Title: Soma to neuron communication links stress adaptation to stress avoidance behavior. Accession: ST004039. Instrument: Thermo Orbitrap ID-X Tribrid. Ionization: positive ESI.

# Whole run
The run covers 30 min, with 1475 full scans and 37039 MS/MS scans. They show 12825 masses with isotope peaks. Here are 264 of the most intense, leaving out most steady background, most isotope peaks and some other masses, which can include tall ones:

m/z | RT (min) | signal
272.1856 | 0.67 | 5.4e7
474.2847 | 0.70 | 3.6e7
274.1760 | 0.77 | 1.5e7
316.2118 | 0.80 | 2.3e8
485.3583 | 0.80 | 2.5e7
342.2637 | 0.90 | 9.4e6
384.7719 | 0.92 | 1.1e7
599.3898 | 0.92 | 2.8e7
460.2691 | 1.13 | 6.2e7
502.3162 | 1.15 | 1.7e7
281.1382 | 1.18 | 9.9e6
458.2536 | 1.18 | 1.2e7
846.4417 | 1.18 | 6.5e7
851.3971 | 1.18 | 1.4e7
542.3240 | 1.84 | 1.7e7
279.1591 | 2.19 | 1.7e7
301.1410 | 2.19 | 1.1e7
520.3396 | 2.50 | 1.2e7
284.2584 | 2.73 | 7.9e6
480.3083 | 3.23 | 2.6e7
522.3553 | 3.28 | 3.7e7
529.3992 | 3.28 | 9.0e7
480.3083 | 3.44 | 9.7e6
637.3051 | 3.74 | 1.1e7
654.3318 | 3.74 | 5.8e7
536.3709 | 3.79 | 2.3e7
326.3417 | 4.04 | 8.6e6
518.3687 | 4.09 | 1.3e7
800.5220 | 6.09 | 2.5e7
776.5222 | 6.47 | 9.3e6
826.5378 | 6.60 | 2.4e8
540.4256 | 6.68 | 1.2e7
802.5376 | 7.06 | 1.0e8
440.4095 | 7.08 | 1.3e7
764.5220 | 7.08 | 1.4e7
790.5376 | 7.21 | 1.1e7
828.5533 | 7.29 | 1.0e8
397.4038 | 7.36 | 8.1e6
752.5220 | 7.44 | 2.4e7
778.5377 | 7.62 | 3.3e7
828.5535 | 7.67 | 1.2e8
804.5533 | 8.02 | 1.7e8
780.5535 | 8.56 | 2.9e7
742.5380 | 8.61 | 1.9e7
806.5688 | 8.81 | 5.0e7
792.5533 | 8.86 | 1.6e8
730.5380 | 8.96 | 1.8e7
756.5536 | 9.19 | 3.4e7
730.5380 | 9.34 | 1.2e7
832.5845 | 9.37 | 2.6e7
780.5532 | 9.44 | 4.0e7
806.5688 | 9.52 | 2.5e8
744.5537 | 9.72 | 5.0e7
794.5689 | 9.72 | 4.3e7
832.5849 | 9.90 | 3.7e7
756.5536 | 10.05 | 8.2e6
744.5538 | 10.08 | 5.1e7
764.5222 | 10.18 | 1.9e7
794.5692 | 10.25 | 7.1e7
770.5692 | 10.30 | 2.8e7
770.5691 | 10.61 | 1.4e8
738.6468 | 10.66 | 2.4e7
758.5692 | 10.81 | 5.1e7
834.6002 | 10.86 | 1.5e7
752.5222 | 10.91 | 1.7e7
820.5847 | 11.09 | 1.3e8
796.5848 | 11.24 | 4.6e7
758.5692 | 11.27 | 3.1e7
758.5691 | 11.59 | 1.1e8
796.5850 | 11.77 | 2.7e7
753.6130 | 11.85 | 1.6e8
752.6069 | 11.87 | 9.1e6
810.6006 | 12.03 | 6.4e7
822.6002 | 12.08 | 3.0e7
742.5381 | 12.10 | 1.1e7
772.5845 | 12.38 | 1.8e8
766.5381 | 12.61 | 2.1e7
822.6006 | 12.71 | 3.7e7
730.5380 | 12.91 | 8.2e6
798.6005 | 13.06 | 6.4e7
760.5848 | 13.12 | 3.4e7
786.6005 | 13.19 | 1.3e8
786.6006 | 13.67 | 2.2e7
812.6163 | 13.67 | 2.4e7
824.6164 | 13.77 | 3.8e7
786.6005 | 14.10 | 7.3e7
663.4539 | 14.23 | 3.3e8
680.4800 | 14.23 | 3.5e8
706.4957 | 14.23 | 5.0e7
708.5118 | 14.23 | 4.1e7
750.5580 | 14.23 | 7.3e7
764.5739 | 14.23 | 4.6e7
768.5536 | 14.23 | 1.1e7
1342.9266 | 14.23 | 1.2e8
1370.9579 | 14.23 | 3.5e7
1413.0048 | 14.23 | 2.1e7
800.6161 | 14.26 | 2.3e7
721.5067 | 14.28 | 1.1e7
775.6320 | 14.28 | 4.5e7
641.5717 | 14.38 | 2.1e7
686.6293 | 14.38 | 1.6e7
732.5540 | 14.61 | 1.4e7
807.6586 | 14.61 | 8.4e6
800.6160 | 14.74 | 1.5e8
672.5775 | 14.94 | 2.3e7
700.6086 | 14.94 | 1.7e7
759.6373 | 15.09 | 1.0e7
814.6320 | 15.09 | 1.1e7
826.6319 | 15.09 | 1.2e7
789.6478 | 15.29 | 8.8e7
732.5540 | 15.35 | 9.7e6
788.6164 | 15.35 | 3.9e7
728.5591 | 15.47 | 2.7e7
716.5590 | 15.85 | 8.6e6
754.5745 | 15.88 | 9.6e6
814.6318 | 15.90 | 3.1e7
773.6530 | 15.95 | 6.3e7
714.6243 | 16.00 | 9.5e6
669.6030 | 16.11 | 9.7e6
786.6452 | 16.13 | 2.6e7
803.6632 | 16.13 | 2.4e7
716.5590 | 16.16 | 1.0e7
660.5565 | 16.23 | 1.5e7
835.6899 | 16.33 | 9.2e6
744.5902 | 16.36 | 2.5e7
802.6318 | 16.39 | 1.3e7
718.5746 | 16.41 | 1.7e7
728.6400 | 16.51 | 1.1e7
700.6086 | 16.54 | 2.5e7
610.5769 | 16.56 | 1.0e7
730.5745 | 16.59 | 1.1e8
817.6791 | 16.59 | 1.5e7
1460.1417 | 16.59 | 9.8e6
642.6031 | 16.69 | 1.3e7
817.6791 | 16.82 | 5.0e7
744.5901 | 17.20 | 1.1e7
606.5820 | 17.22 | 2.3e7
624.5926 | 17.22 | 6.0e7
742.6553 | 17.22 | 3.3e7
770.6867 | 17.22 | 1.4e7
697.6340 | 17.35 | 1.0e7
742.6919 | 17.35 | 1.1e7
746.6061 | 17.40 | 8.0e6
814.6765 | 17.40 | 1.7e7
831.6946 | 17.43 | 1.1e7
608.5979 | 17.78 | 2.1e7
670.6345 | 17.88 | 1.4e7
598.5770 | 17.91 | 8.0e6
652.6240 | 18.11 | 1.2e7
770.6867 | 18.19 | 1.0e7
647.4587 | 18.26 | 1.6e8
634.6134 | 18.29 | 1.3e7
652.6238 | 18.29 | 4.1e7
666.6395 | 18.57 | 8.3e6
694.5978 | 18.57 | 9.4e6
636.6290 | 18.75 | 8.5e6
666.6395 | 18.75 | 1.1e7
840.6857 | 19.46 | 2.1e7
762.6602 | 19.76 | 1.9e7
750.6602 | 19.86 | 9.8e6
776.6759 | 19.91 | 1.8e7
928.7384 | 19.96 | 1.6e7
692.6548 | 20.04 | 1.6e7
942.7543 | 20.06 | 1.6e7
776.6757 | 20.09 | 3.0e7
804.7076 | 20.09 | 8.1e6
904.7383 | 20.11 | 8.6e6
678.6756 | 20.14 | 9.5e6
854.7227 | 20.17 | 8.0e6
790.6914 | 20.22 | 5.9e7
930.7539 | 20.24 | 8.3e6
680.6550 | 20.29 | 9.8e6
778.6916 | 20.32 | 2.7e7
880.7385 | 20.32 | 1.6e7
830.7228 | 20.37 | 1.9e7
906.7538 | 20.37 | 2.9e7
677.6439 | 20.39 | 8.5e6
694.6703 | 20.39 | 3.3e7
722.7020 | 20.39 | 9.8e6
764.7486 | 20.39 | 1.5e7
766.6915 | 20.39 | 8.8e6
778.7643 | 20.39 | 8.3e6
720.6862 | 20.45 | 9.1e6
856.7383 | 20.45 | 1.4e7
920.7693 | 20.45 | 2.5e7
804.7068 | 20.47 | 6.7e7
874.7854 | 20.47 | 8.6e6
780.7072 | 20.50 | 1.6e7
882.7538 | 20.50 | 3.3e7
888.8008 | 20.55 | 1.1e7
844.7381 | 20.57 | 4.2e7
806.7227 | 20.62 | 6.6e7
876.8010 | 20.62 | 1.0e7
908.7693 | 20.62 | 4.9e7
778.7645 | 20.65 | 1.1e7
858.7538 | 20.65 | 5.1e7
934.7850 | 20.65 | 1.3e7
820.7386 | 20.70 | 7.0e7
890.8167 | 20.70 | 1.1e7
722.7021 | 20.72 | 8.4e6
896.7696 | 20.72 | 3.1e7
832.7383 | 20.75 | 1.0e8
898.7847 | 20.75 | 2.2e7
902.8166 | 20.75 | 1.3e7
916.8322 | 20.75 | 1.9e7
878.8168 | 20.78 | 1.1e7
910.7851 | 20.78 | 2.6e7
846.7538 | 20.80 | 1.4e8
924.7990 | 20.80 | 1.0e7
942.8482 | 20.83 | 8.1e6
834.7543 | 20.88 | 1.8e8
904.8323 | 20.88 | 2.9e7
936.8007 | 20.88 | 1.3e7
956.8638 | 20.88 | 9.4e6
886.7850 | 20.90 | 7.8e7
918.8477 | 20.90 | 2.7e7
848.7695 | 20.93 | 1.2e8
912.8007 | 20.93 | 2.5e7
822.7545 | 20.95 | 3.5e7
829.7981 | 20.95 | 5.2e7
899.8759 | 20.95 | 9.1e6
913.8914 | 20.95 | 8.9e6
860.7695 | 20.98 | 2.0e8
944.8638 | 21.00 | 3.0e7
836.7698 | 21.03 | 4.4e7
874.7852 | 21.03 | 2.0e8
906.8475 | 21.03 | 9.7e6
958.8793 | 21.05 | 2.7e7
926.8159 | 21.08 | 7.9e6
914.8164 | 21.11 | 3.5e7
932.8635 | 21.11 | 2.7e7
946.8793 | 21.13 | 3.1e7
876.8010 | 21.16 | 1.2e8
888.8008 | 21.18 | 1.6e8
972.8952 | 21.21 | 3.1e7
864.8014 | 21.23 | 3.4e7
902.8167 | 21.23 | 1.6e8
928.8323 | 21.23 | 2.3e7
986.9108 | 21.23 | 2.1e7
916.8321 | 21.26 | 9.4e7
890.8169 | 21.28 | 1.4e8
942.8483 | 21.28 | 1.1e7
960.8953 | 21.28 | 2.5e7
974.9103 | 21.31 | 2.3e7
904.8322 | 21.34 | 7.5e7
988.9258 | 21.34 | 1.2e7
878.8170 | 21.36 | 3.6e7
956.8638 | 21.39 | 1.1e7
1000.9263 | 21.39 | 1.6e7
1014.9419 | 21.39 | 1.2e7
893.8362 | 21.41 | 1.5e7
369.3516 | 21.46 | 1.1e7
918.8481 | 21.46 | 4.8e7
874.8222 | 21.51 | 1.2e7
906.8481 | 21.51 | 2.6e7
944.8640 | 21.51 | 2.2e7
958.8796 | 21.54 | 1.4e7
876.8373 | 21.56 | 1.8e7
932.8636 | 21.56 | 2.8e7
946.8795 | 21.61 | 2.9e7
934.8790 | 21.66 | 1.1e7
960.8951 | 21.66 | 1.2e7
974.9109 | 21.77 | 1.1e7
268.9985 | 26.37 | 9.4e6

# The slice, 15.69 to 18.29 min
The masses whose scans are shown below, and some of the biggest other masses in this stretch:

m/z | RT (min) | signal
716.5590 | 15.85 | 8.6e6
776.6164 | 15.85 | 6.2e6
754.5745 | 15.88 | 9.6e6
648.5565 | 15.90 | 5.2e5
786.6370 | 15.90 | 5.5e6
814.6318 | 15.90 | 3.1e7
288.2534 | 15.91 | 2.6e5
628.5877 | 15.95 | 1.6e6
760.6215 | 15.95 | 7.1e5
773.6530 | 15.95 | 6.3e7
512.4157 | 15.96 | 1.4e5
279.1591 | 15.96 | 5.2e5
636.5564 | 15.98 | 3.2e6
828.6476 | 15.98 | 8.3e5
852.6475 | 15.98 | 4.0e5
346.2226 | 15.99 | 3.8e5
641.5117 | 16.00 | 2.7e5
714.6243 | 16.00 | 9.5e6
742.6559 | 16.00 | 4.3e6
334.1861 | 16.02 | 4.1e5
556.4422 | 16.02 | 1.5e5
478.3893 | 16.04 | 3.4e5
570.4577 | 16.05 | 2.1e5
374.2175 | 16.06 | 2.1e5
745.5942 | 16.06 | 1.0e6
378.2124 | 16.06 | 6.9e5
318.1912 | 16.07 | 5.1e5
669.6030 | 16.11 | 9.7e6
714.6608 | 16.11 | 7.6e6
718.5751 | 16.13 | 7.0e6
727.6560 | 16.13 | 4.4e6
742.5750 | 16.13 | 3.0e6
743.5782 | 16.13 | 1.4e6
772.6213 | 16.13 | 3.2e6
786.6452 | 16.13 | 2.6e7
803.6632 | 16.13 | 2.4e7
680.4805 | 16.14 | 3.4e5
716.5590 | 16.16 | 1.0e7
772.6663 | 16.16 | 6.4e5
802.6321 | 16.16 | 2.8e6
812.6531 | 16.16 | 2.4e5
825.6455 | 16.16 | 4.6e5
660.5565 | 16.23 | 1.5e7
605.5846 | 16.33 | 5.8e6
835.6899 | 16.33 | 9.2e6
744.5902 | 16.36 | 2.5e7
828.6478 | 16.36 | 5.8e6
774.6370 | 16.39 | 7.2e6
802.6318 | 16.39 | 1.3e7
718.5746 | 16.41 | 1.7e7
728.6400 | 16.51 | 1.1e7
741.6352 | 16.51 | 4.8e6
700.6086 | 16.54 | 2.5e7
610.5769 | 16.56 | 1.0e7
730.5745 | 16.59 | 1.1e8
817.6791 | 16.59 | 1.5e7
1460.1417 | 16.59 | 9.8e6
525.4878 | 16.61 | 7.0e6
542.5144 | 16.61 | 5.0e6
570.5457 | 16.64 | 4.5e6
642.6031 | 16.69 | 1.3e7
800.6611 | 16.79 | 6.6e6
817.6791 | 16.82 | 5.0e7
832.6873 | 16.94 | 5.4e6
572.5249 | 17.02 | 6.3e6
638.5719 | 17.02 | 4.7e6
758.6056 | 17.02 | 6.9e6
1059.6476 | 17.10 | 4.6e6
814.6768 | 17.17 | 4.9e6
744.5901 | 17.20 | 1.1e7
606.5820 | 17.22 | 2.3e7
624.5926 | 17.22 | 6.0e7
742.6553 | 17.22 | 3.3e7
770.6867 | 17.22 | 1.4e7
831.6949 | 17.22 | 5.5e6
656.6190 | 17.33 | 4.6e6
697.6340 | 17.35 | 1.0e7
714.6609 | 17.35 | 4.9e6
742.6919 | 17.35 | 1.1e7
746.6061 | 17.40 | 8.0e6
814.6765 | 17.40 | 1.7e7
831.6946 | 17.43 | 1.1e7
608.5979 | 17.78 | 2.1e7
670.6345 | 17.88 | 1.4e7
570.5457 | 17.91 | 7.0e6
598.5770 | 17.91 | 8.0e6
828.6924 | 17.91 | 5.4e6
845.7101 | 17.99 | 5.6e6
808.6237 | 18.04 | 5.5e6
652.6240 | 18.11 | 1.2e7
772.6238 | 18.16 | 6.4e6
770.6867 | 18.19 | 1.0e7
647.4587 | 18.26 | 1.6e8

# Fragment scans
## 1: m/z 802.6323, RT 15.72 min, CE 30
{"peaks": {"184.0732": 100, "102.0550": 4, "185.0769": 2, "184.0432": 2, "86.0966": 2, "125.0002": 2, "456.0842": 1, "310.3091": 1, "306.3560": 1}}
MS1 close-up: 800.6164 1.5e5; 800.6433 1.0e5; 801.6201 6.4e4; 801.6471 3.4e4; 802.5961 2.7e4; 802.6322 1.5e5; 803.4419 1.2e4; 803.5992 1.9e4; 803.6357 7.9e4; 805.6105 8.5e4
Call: Fragments are those of a phosphatidylcholine. Mass fits PC 37:1, C45H88NO8P, as [M+H]+. Only the total of carbons and double bonds is known.
Peak assignments:
m/z 184.0732 C5H15NO4P+

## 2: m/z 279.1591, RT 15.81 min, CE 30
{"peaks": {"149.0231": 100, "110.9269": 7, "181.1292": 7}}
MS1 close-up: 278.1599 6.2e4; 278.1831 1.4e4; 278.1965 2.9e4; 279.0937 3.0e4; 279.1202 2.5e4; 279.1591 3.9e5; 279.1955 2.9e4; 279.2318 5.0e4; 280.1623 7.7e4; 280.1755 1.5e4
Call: Composition C16H23O4+; not identified further. (p = 0.92).
Ranked candidates for C16H22O4 [M+H]+:
Diisobutyl phthalate, CC(C)COC(=O)c1ccccc1C(=O)OCC(C)C 0.26
Dibutyl phthalate, CCCCOC(=O)c1ccccc1C(=O)OCCCC 0.06
Octyl hydrogen phthalate, CCCCCCCCOC(=O)c1ccccc1C(=O)O 0.05
other 0.63
Peak assignments:
m/z 149.0231 C8H5O3+ loss of C8H18O

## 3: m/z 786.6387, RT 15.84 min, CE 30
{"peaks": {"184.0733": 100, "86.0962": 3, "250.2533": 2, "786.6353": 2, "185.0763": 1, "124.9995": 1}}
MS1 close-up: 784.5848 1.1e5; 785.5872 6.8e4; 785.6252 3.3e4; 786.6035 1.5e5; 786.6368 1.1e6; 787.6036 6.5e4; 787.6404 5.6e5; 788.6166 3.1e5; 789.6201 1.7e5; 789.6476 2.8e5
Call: Best ion formula, uncertain: C45H89NO7P+. (p = 0.88).
Peak assignments:
m/z 184.0733 C5H15NO4P+
m/z 786.6353 C45H89NO7P+ (precursor)

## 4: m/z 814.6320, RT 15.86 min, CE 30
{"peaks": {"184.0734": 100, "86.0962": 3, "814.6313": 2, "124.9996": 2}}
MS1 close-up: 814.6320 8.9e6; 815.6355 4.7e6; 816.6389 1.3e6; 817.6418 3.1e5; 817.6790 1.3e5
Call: C46H89NO8P+; most likely C46H88NO8P as [M+H]+. No structure assigned. (p = 0.95). Class: Glycerophospholipids.
Peak assignments:
m/z 184.0734 C5H15NO4P+
m/z 814.6313 C46H89NO8P+ (precursor)

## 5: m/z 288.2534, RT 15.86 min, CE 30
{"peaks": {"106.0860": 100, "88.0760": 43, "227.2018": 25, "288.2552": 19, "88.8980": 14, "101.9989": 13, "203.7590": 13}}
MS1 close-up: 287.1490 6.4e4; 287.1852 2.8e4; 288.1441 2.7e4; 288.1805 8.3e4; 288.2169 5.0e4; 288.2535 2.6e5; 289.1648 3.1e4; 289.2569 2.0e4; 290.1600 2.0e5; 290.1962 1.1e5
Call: Lauryl diethanolamide, CCCCCCCCCCCC(=O)N(CCO)CCO or a close isomer (C16H33NO3, [M+H]+). (p = 0.97).
Ranked candidates for C16H33NO3 [M+H]+:
Lauryl diethanolamide, CCCCCCCCCCCC(=O)N(CCO)CCO 0.16
other 0.84
Peak assignments:
m/z 88.0760 C4H10NO+
m/z 106.0860 C4H12NO2+ loss of C12H22O
m/z 288.2552 C16H34NO3+ (precursor)

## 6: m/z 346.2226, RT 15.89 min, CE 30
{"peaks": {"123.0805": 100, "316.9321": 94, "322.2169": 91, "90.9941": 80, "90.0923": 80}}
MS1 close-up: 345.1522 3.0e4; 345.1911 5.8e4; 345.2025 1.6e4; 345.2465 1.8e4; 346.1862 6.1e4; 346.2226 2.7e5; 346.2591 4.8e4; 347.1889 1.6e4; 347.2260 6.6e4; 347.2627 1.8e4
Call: Best ion formula, uncertain: C17H32NO6+. This scan alone may not settle the call. Some main peaks are unassigned, so the spectrum may be mixed.

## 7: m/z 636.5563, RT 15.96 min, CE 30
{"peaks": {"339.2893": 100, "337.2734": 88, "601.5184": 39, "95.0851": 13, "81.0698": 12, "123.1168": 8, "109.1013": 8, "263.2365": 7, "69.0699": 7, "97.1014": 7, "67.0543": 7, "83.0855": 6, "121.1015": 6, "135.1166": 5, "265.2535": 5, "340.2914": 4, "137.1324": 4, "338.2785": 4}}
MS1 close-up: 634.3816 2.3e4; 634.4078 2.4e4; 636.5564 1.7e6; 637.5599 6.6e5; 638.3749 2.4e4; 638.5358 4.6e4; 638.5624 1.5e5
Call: The fragments point to diacylglycerol: DG 18:1_18:2, C39H70O5, [M+NH4]+. Double-bond positions are not determined.
Peak assignments:
m/z 67.0543 C5H7+
m/z 69.0699 C5H9+
m/z 81.0698 C6H9+
m/z 83.0855 C6H11+
m/z 95.0851 C7H11+
m/z 97.1014 C7H13+
m/z 109.1013 C8H13+
m/z 121.1015 C9H13+
m/z 123.1168 C9H15+
m/z 135.1166 C10H15+
m/z 137.1324 C10H17+
m/z 263.2365 C18H31O+
m/z 337.2734 C21H37O3+
m/z 339.2893 C21H39O3+
m/z 601.5184 C39H69O4+ loss of H2O + NH3

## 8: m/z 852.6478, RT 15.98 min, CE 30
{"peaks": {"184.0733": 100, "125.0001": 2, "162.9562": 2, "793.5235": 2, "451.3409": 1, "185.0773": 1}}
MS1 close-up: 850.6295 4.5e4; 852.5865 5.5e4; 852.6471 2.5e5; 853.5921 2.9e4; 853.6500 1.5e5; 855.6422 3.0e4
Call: Best ion formula, uncertain: C49H91NO8P+. (p = 0.72).
Peak assignments:
m/z 184.0733 C5H15NO4P+

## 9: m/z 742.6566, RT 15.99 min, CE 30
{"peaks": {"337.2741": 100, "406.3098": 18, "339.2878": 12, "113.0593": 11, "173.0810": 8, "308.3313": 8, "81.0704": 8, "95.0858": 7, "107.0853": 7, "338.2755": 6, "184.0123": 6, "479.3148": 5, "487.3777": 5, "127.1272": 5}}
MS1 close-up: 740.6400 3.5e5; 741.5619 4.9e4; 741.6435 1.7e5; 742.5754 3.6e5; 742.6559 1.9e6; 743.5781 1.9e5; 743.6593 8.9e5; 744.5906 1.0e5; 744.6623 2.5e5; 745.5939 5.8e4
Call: Tentative formulas, best first: C44H88NO7+ 0.81. If C44H88NO7+: fragments: 337.2741 C21H37O3+, 308.3313 C21H42N+, 173.0810 C8H13O4+, 113.0593 C6H9O2+, 107.0853 C8H11+, 95.0858 C7H11+, 81.0704 C6H9+.

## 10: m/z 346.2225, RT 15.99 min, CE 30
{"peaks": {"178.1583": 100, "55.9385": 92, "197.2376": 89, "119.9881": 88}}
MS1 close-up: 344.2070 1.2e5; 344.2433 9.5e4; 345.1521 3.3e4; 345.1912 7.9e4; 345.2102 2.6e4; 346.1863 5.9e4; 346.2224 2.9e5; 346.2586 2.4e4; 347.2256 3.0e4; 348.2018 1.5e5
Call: Best ion formula, uncertain: C17H32NO6+. This scan alone may not settle the call. Some main peaks are unassigned, so the spectrum may be mixed.

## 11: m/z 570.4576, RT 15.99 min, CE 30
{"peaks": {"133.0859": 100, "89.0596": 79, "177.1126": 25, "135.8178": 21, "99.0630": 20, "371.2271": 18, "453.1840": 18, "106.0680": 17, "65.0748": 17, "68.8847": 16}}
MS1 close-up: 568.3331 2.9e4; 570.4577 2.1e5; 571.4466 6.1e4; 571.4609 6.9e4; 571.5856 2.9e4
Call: C29H64NO9+; most likely C29H60O9 as [M+NH4]+. No structure assigned. (p = 0.91). Class: Organooxygen compounds.
Ranked candidates for C29H60O9 [M+NH4]+:
CCCCCCCCCCCC(C)OCCOCCOCCOCCOCCOCCOCCOCCO 0.26
CCCCCCCCCCCCCOCCOCCOCCOCCOCCOCCOCCOCCO 0.14
CCCCCCCCCCC(CC)OCCOCCOCCOCCOCCOCCOCCOCCO (in silico) 0.04
CCCCCCC(CCCCCC)OCCOCCOCCOCCOCCOCCOCCOCCO (in silico) 0.03
other 0.53
Peak assignments:
m/z 89.0596 C4H9O2+
m/z 133.0859 C6H13O3+
m/z 177.1126 C8H17O4+
m/z 371.2271 C16H35O9+ loss of C13H29N

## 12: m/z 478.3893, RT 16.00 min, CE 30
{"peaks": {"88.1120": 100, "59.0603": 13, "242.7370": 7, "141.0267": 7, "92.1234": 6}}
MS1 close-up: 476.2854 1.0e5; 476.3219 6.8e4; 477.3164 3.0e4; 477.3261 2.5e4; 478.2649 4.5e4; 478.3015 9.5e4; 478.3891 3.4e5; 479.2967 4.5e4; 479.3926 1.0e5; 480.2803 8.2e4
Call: Best ion formula, uncertain: C29H52NO4+. (p = 0.74).
Peak assignments:
m/z 88.1120 C5H14N+

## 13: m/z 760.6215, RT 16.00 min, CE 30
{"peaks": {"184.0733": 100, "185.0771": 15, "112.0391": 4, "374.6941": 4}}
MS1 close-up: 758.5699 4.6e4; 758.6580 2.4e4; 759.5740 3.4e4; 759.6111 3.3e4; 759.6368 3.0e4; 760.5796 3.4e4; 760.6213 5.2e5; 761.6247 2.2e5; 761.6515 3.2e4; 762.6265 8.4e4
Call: Probably PC O-35:1, C43H86NO7P, as [M+H]+. (p = 0.72).
Peak assignments:
m/z 112.0391 C5H6NO2+
m/z 184.0733 C5H15NO4P+

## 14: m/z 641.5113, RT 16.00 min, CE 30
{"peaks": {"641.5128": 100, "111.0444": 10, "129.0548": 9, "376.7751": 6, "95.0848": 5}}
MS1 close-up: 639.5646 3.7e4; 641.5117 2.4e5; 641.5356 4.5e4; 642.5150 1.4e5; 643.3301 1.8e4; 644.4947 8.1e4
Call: Elutes with scan 7, and together they fit one molecule, C39H70O5, as [M+NH4]+ there and [M+Na]+ here. The ion is then C39H70NaO5+.
Peak assignments:
m/z 95.0848 C7H11+
m/z 111.0444 C6H7O2+
m/z 129.0548 C6H9O3+
m/z 641.5128 C39H70NaO5+ (precursor)

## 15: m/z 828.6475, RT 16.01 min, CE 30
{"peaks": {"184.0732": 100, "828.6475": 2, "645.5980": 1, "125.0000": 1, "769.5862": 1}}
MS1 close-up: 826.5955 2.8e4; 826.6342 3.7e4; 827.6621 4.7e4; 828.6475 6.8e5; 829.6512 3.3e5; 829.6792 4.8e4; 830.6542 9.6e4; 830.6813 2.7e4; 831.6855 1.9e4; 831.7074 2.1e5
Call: C47H91NO8P+; most likely C47H90NO8P as [M+H]+. No structure assigned. (p = 0.82). Class: Glycerophospholipids.
Peak assignments:
m/z 184.0732 C5H15NO4P+
m/z 828.6475 C47H91NO8P+ (precursor)

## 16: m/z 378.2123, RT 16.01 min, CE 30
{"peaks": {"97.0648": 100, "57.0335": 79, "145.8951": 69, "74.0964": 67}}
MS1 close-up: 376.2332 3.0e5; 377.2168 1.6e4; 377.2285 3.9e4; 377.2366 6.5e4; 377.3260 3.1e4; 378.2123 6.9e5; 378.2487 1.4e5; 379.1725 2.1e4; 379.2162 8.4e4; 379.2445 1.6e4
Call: Composition C17H32NO8+; not identified further. This scan alone may not settle the call. (p = 0.96).
Peak assignments:
m/z 57.0335 C3H5O+
m/z 97.0648 C6H9O+

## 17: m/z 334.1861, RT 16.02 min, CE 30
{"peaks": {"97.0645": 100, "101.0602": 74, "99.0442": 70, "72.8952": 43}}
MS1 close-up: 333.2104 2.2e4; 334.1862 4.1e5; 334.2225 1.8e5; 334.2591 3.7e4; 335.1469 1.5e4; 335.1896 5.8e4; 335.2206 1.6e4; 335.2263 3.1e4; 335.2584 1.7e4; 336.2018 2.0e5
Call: Best ion formula, uncertain: C15H28NO7+. (p = 0.65).
Peak assignments:
m/z 97.0645 C6H9O+
m/z 99.0442 C5H7O2+
m/z 101.0602 C5H9O2+

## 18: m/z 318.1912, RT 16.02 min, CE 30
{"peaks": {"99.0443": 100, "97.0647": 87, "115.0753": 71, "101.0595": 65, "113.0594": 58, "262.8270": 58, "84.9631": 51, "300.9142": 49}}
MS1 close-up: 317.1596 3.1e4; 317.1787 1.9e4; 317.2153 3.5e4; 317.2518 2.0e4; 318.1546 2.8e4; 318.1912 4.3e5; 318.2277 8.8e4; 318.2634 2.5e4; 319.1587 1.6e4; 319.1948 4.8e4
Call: Best ion formula, uncertain: C15H28NO6+. (p = 0.87).
Peak assignments:
m/z 97.0647 C6H9O+
m/z 99.0443 C5H7O2+
m/z 101.0595 C5H9O2+
m/z 113.0594 C6H9O2+
m/z 115.0753 C6H11O2+

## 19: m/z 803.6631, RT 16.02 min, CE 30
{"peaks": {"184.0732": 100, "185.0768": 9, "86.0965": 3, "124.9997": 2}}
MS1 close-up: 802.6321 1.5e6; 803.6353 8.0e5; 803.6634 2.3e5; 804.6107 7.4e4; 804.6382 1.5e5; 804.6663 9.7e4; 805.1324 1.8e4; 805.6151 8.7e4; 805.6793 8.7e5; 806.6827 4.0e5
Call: Best ion formula, uncertain: C45H92N2O7P+. (p = 0.72) The spectrum may be mixed.
Peak assignments:
m/z 184.0732 C5H15NO4P+

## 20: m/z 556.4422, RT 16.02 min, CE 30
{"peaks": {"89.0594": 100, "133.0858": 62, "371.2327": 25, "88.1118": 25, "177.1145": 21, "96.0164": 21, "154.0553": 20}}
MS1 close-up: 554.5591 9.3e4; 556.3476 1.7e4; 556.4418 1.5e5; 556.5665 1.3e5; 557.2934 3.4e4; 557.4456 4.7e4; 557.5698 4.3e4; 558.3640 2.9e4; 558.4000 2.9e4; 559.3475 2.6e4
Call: Composition C28H62NO9+; not identified further. (p = 1.00).
Peak assignments:
m/z 89.0594 C4H9O2+
m/z 133.0858 C6H13O3+
m/z 177.1145 C11H15NO+•

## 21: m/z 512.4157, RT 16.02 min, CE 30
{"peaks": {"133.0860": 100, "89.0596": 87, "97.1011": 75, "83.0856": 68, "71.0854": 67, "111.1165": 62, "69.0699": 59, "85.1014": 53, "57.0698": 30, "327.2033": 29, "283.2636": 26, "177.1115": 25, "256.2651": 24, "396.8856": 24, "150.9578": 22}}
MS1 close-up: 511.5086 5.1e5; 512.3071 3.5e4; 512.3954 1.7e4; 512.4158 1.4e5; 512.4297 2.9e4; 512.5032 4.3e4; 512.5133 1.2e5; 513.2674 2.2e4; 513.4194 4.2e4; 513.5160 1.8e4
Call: C26H58NO8+; most likely C26H54O8 as [M+NH4]+. No structure assigned. (p = 0.93).
Ranked candidates for C26H54O8 [M+NH4]+:
Dodecylheptaglycol, CCCCCCCCCCCCOCCOCCOCCOCCOCCOCCOCCO 0.28
CCCCCCCCCCCCC(O)COCCOCCOCCOCCOCCOCCO 0.09
other 0.63
Peak assignments:
m/z 57.0698 C4H9+
m/z 69.0699 C5H9+
m/z 71.0854 C5H11+
m/z 83.0856 C6H11+
m/z 85.1014 C6H13+
m/z 89.0596 C4H9O2+
m/z 97.1011 C7H13+
m/z 111.1165 C8H15+
m/z 133.0860 C6H13O3+
m/z 177.1115 C8H17O4+

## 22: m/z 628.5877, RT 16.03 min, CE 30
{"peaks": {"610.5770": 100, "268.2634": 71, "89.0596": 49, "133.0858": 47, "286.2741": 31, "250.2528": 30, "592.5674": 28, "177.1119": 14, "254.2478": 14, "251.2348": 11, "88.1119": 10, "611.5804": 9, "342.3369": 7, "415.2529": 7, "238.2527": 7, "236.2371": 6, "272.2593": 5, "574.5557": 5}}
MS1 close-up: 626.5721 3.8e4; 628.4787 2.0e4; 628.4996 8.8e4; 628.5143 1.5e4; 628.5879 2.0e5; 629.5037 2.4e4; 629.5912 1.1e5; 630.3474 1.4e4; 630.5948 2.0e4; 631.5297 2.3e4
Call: C38H78NO5+; most likely C38H77NO5 as [M+H]+. No structure assigned. (p = 0.95). Class: Sphingolipids.
Peak assignments:
m/z 88.1119 C5H14N+
m/z 236.2371 C16H30N+
m/z 238.2527 C16H32N+
m/z 250.2528 C17H32N+
m/z 254.2478 C16H32NO+
m/z 268.2634 C17H34NO+
m/z 286.2741 C17H36NO2+
m/z 342.3369 C21H44NO2+
m/z 574.5557 C38H72NO2+ loss of 3 H2O
m/z 610.5770 C38H76NO4+ loss of H2O

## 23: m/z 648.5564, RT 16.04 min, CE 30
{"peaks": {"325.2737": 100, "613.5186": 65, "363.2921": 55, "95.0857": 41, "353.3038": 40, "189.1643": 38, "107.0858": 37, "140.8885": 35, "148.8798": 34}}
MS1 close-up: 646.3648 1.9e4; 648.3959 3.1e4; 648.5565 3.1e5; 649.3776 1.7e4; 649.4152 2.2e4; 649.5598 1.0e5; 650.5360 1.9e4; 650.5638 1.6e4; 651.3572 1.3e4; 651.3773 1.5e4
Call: C40H74NO5+; most likely C40H70O5 as [M+NH4]+. No structure assigned. (p = 0.87).
Peak assignments:
m/z 95.0857 C7H11+
m/z 107.0858 C8H11+
m/z 189.1643 C14H21+
m/z 325.2737 C20H37O3+
m/z 353.3038 C22H41O3+
m/z 613.5186 C40H69O4+ loss of H2O + NH3

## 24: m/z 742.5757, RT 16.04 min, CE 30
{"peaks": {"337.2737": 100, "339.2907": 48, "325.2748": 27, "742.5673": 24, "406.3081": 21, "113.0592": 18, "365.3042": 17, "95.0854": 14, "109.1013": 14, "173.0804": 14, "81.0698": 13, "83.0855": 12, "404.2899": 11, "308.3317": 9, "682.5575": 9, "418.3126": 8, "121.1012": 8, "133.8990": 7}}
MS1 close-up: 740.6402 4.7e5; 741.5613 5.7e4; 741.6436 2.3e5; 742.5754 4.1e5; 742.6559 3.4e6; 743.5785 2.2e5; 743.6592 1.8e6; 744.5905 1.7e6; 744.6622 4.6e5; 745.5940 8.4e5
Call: Composition C42H81NO7P+; not identified further. (p = 0.98).
Peak assignments:
m/z 81.0698 C6H9+
m/z 83.0855 C6H11+
m/z 95.0854 C7H11+
m/z 109.1013 C8H13+
m/z 113.0592 C6H9O2+
m/z 121.1012 C9H13+
m/z 173.0804 C8H13O4+
m/z 337.2737 C21H37O3+
m/z 339.2907 C24H37N+•
m/z 365.3042 C23H41O3+
m/z 406.3081 C21H45NO4P+
m/z 742.5673 C42H81NO7P+ (precursor)

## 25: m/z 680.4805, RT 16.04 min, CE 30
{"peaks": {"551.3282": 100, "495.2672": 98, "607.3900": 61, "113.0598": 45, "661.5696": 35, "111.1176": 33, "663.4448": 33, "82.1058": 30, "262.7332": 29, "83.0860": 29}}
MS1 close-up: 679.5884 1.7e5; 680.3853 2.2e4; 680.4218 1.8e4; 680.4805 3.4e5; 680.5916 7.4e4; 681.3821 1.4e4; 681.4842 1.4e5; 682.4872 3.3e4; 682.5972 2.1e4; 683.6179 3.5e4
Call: Best ion formula, uncertain: C42H67NO4P+. This scan alone may not settle the call.

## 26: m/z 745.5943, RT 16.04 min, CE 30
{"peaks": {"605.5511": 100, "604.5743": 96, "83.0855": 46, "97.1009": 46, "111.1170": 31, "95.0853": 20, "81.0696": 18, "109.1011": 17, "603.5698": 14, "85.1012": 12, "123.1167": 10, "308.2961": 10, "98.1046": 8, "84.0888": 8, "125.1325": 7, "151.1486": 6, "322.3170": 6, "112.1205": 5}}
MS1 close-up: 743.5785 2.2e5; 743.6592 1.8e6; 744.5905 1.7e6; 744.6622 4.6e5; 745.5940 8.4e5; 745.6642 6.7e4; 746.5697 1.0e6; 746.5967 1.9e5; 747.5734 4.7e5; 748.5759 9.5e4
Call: Composition C42H83NO7P+; not identified further. The selected precursor is its M+1 isotope peak. (p = 0.97)

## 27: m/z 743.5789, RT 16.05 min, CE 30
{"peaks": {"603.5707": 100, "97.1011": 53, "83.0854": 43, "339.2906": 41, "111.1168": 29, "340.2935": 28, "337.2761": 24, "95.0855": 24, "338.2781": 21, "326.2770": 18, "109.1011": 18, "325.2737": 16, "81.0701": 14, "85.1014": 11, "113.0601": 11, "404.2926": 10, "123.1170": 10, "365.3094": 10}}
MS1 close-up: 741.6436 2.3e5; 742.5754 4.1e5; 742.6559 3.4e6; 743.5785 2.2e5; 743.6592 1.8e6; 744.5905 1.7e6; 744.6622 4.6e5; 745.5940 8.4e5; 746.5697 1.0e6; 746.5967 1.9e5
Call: Best ion formula, uncertain: C42H81NO7P+. The selected precursor is its M+1 isotope peak. (p = 0.51) The spectrum may be mixed.

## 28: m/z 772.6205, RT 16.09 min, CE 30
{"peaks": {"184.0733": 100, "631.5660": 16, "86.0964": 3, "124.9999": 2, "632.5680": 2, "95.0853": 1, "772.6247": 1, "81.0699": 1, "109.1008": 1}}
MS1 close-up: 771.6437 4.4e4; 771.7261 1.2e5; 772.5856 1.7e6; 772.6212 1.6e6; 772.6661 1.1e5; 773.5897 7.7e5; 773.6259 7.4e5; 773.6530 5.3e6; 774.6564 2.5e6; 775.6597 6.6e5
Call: [M+H]+ of PC O-36:2, C44H86NO7P. (p = 0.99).
Peak assignments:
m/z 184.0733 C5H15NO4P+
m/z 631.5660 C41H75O4+
m/z 772.6247 C44H87NO7P+ (precursor)

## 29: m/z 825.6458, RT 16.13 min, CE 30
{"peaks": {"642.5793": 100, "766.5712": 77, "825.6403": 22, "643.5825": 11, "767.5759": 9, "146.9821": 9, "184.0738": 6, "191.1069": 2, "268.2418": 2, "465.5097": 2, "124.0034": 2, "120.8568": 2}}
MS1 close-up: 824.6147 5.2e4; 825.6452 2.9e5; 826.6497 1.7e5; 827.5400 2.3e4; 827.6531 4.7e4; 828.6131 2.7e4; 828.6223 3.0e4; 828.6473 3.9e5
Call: [M+Na]+ of SM 40:1;O3, C45H91N2O7P. (p = 0.97).
Peak assignments:
m/z 146.9821 C2H5NaO4P+
m/z 766.5712 C42H82NNaO7P+ loss of C3H9N
m/z 825.6403 C45H91N2NaO7P+ (precursor)

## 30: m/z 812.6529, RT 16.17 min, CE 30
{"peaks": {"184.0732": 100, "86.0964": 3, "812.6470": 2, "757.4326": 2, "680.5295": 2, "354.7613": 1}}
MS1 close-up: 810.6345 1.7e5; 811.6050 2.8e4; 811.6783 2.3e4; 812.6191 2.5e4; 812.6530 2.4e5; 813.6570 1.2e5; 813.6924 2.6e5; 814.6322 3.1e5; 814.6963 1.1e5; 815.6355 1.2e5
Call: Composition C47H91NO7P+; not identified further. (p = 0.93). Class: Glycerophospholipids.
Peak assignments:
m/z 184.0732 C5H15NO4P+
m/z 812.6470 C47H91NO7P+ (precursor)

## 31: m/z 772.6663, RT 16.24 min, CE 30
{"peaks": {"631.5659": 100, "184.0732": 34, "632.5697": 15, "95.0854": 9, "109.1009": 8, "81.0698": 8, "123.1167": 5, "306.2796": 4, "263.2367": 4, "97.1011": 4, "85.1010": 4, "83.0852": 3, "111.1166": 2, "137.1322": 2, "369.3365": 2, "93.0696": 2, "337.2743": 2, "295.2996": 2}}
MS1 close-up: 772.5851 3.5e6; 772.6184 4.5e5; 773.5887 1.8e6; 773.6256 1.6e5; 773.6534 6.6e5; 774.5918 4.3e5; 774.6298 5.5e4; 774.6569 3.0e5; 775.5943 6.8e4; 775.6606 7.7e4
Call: Small ions: 109.1009 C8H13+, 95.0854 C7H11+, 81.0698 C6H9+. The spectrum may be mixed.

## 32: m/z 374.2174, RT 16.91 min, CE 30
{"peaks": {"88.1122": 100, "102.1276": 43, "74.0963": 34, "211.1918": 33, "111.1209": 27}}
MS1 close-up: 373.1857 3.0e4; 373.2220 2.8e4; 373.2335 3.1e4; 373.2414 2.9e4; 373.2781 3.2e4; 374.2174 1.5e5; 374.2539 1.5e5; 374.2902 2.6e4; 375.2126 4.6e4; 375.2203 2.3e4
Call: Best ion formula, uncertain: C18H32NO7+. This scan alone may not settle the call. (p = 0.78) The spectrum may be mixed.
Peak assignments:
m/z 74.0963 C4H12N+
m/z 88.1122 C5H14N+
m/z 102.1276 C6H16N+

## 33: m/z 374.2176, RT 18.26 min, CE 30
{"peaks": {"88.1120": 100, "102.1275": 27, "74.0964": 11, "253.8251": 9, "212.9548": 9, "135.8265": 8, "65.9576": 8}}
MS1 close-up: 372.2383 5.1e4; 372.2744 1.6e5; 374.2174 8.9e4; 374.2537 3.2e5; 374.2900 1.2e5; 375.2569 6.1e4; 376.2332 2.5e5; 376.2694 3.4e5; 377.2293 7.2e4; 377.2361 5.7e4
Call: Best ion formula, uncertain: C18H32NO7+. This scan alone may not settle the call. (p = 0.71) The spectrum may be mixed.
Peak assignments:
m/z 74.0964 C4H12N+
m/z 88.1120 C5H14N+
m/z 102.1275 C6H16N+

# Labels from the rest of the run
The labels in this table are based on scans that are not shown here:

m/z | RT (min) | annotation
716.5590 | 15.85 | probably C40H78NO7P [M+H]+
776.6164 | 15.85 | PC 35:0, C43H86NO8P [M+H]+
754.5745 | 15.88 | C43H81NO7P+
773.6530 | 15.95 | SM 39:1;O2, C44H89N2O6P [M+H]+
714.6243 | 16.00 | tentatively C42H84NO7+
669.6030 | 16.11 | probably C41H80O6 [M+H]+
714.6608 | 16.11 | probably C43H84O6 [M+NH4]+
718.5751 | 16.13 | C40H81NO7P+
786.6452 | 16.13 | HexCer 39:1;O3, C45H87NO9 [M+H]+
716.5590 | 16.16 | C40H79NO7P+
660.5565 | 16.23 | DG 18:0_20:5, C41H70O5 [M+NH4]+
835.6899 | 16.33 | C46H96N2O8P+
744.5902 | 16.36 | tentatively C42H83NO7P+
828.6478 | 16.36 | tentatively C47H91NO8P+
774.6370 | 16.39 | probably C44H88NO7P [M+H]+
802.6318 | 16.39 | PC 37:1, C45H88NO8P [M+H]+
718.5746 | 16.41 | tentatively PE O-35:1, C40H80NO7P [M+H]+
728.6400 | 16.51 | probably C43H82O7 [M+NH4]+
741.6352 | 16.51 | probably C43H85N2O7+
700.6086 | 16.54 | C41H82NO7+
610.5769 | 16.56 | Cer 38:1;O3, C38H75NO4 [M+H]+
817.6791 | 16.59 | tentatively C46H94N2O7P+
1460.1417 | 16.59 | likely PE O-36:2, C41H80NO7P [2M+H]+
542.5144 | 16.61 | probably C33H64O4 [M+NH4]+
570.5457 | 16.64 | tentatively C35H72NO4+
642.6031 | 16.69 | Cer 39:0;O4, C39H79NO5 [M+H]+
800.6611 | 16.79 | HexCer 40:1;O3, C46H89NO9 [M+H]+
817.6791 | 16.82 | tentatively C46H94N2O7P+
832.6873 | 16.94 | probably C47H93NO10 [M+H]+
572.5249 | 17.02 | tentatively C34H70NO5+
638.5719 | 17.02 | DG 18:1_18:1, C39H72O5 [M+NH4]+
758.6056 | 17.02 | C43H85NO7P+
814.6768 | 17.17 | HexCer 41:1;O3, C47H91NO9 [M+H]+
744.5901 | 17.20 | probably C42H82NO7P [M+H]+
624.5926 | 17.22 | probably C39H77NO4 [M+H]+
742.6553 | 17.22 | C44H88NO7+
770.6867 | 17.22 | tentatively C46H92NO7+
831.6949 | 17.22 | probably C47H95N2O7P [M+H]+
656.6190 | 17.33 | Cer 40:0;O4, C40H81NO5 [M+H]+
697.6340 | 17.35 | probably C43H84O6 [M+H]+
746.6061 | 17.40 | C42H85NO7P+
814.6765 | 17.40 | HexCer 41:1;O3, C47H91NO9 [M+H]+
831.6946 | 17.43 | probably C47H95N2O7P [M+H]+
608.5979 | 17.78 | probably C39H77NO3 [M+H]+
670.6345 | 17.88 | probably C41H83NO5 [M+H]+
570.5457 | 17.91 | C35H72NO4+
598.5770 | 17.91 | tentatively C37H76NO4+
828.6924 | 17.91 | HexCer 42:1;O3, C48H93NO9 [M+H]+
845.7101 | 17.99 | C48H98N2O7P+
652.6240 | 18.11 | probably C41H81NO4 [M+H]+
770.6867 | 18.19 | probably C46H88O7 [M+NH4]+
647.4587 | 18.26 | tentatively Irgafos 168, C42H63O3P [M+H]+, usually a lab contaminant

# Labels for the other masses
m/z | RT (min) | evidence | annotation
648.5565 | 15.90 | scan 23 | probably C40H70O5 [M+NH4]+
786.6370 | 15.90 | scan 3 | tentatively C45H89NO7P+
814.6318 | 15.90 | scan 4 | probably C46H88NO8P [M+H]+
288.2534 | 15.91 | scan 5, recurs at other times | Lauryl diethanolamide or an isomer, C16H33NO3 [M+H]+, usually a lab contaminant (perhaps background, or a peak's tail)
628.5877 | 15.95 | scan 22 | probably C38H77NO5 [M+H]+
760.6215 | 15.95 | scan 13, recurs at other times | likely PC O-35:1, C43H86NO7P [M+H]+ (perhaps background, or a peak's tail)
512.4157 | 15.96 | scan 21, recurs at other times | probably C26H54O8 [M+NH4]+ (perhaps background, or a peak's tail)
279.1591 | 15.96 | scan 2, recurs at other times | C16H23O4+ (perhaps background, or a peak's tail)
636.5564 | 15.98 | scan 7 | DG 18:1_18:2, C39H70O5 [M+NH4]+
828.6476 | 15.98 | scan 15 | probably C47H90NO8P [M+H]+
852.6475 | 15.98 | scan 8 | tentatively C49H91NO8P+
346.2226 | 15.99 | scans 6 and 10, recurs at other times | tentatively C17H32NO6+ (the spectrum may be mixed) (perhaps background, or a peak's tail)
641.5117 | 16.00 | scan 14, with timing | probably [M+Na]+ of the molecule that gives 636.5564 (DG 18:1_18:2)
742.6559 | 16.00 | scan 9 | unassigned
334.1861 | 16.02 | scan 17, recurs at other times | tentatively C15H28NO7+ (perhaps background, or a peak's tail)
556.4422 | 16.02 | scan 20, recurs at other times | C28H62NO9+ (perhaps background, or a peak's tail)
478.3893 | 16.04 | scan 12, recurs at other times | tentatively C29H52NO4+ (perhaps background, or a peak's tail)
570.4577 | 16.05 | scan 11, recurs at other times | probably C29H60O9 [M+NH4]+ (perhaps background, or a peak's tail)
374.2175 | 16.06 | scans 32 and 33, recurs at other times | tentatively C18H32NO7+ (the spectrum may be mixed) (perhaps background, or a peak's tail)
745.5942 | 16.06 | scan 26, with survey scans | probably an isotope peak of 744.5909
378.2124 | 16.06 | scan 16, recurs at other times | probably C17H32NO8+ (perhaps background, or a peak's tail)
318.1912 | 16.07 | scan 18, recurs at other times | tentatively C15H28NO6+ (perhaps background, or a peak's tail)
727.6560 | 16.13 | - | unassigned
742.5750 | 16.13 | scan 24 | C42H81NO7P+
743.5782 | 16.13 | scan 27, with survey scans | probably an isotope peak of 742.5750
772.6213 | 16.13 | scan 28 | PC O-36:2, C44H86NO7P [M+H]+
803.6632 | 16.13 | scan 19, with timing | probably [M+H]+ of the molecule that gives 825.6455 (SM 40:1;O3)
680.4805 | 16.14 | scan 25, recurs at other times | tentatively C42H67NO4P+ (perhaps background, or a peak's tail)
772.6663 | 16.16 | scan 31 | unassigned
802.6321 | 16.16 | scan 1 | PC 37:1, C45H88NO8P [M+H]+
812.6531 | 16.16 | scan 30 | C47H91NO7P+
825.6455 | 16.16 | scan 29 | SM 40:1;O3, C45H91N2O7P [M+Na]+
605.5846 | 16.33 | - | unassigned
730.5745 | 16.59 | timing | probably [M+H]+ of the molecule that gives 1460.1417 (likely PE O-36:2)
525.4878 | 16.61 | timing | probably [M+H]+ of the molecule that gives 542.5144 (C33H64O4)
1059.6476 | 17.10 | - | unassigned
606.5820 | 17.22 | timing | probably [M+H-H2O]+ of the molecule that gives 624.5926 (C39H77NO4)
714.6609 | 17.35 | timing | probably [M+NH4]+ of the molecule that gives 697.6340 (C43H84O6)
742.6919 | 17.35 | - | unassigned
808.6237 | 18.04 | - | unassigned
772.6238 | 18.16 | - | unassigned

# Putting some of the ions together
- At 15.98 min, 2 masses probably come from one molecule, DG 18:1_18:2 (C39H70O5): 636.5564 [M+NH4]+ and 641.5117 [M+Na]+.
- At 16.16 min, 2 masses probably come from one molecule, SM 40:1;O3 (C45H91N2O7P): 825.6455 [M+Na]+ and 803.6632 [M+H]+.
- At 16.59 min, 2 masses probably come from one molecule, likely PE O-36:2 (C41H80NO7P): 1460.1417 [2M+H]+ and 730.5745 [M+H]+.
- At 16.61 min, 2 masses probably come from one molecule, C33H64O4: 542.5144 [M+NH4]+ and 525.4878 [M+H]+.
- At 17.22 min, 2 masses probably come from one molecule, C39H77NO4: 624.5926 [M+H]+ and 606.5820 [M+H-H2O]+.
- At 17.35 min, 2 masses probably come from one molecule, C43H84O6: 697.6340 [M+H]+ and 714.6609 [M+NH4]+.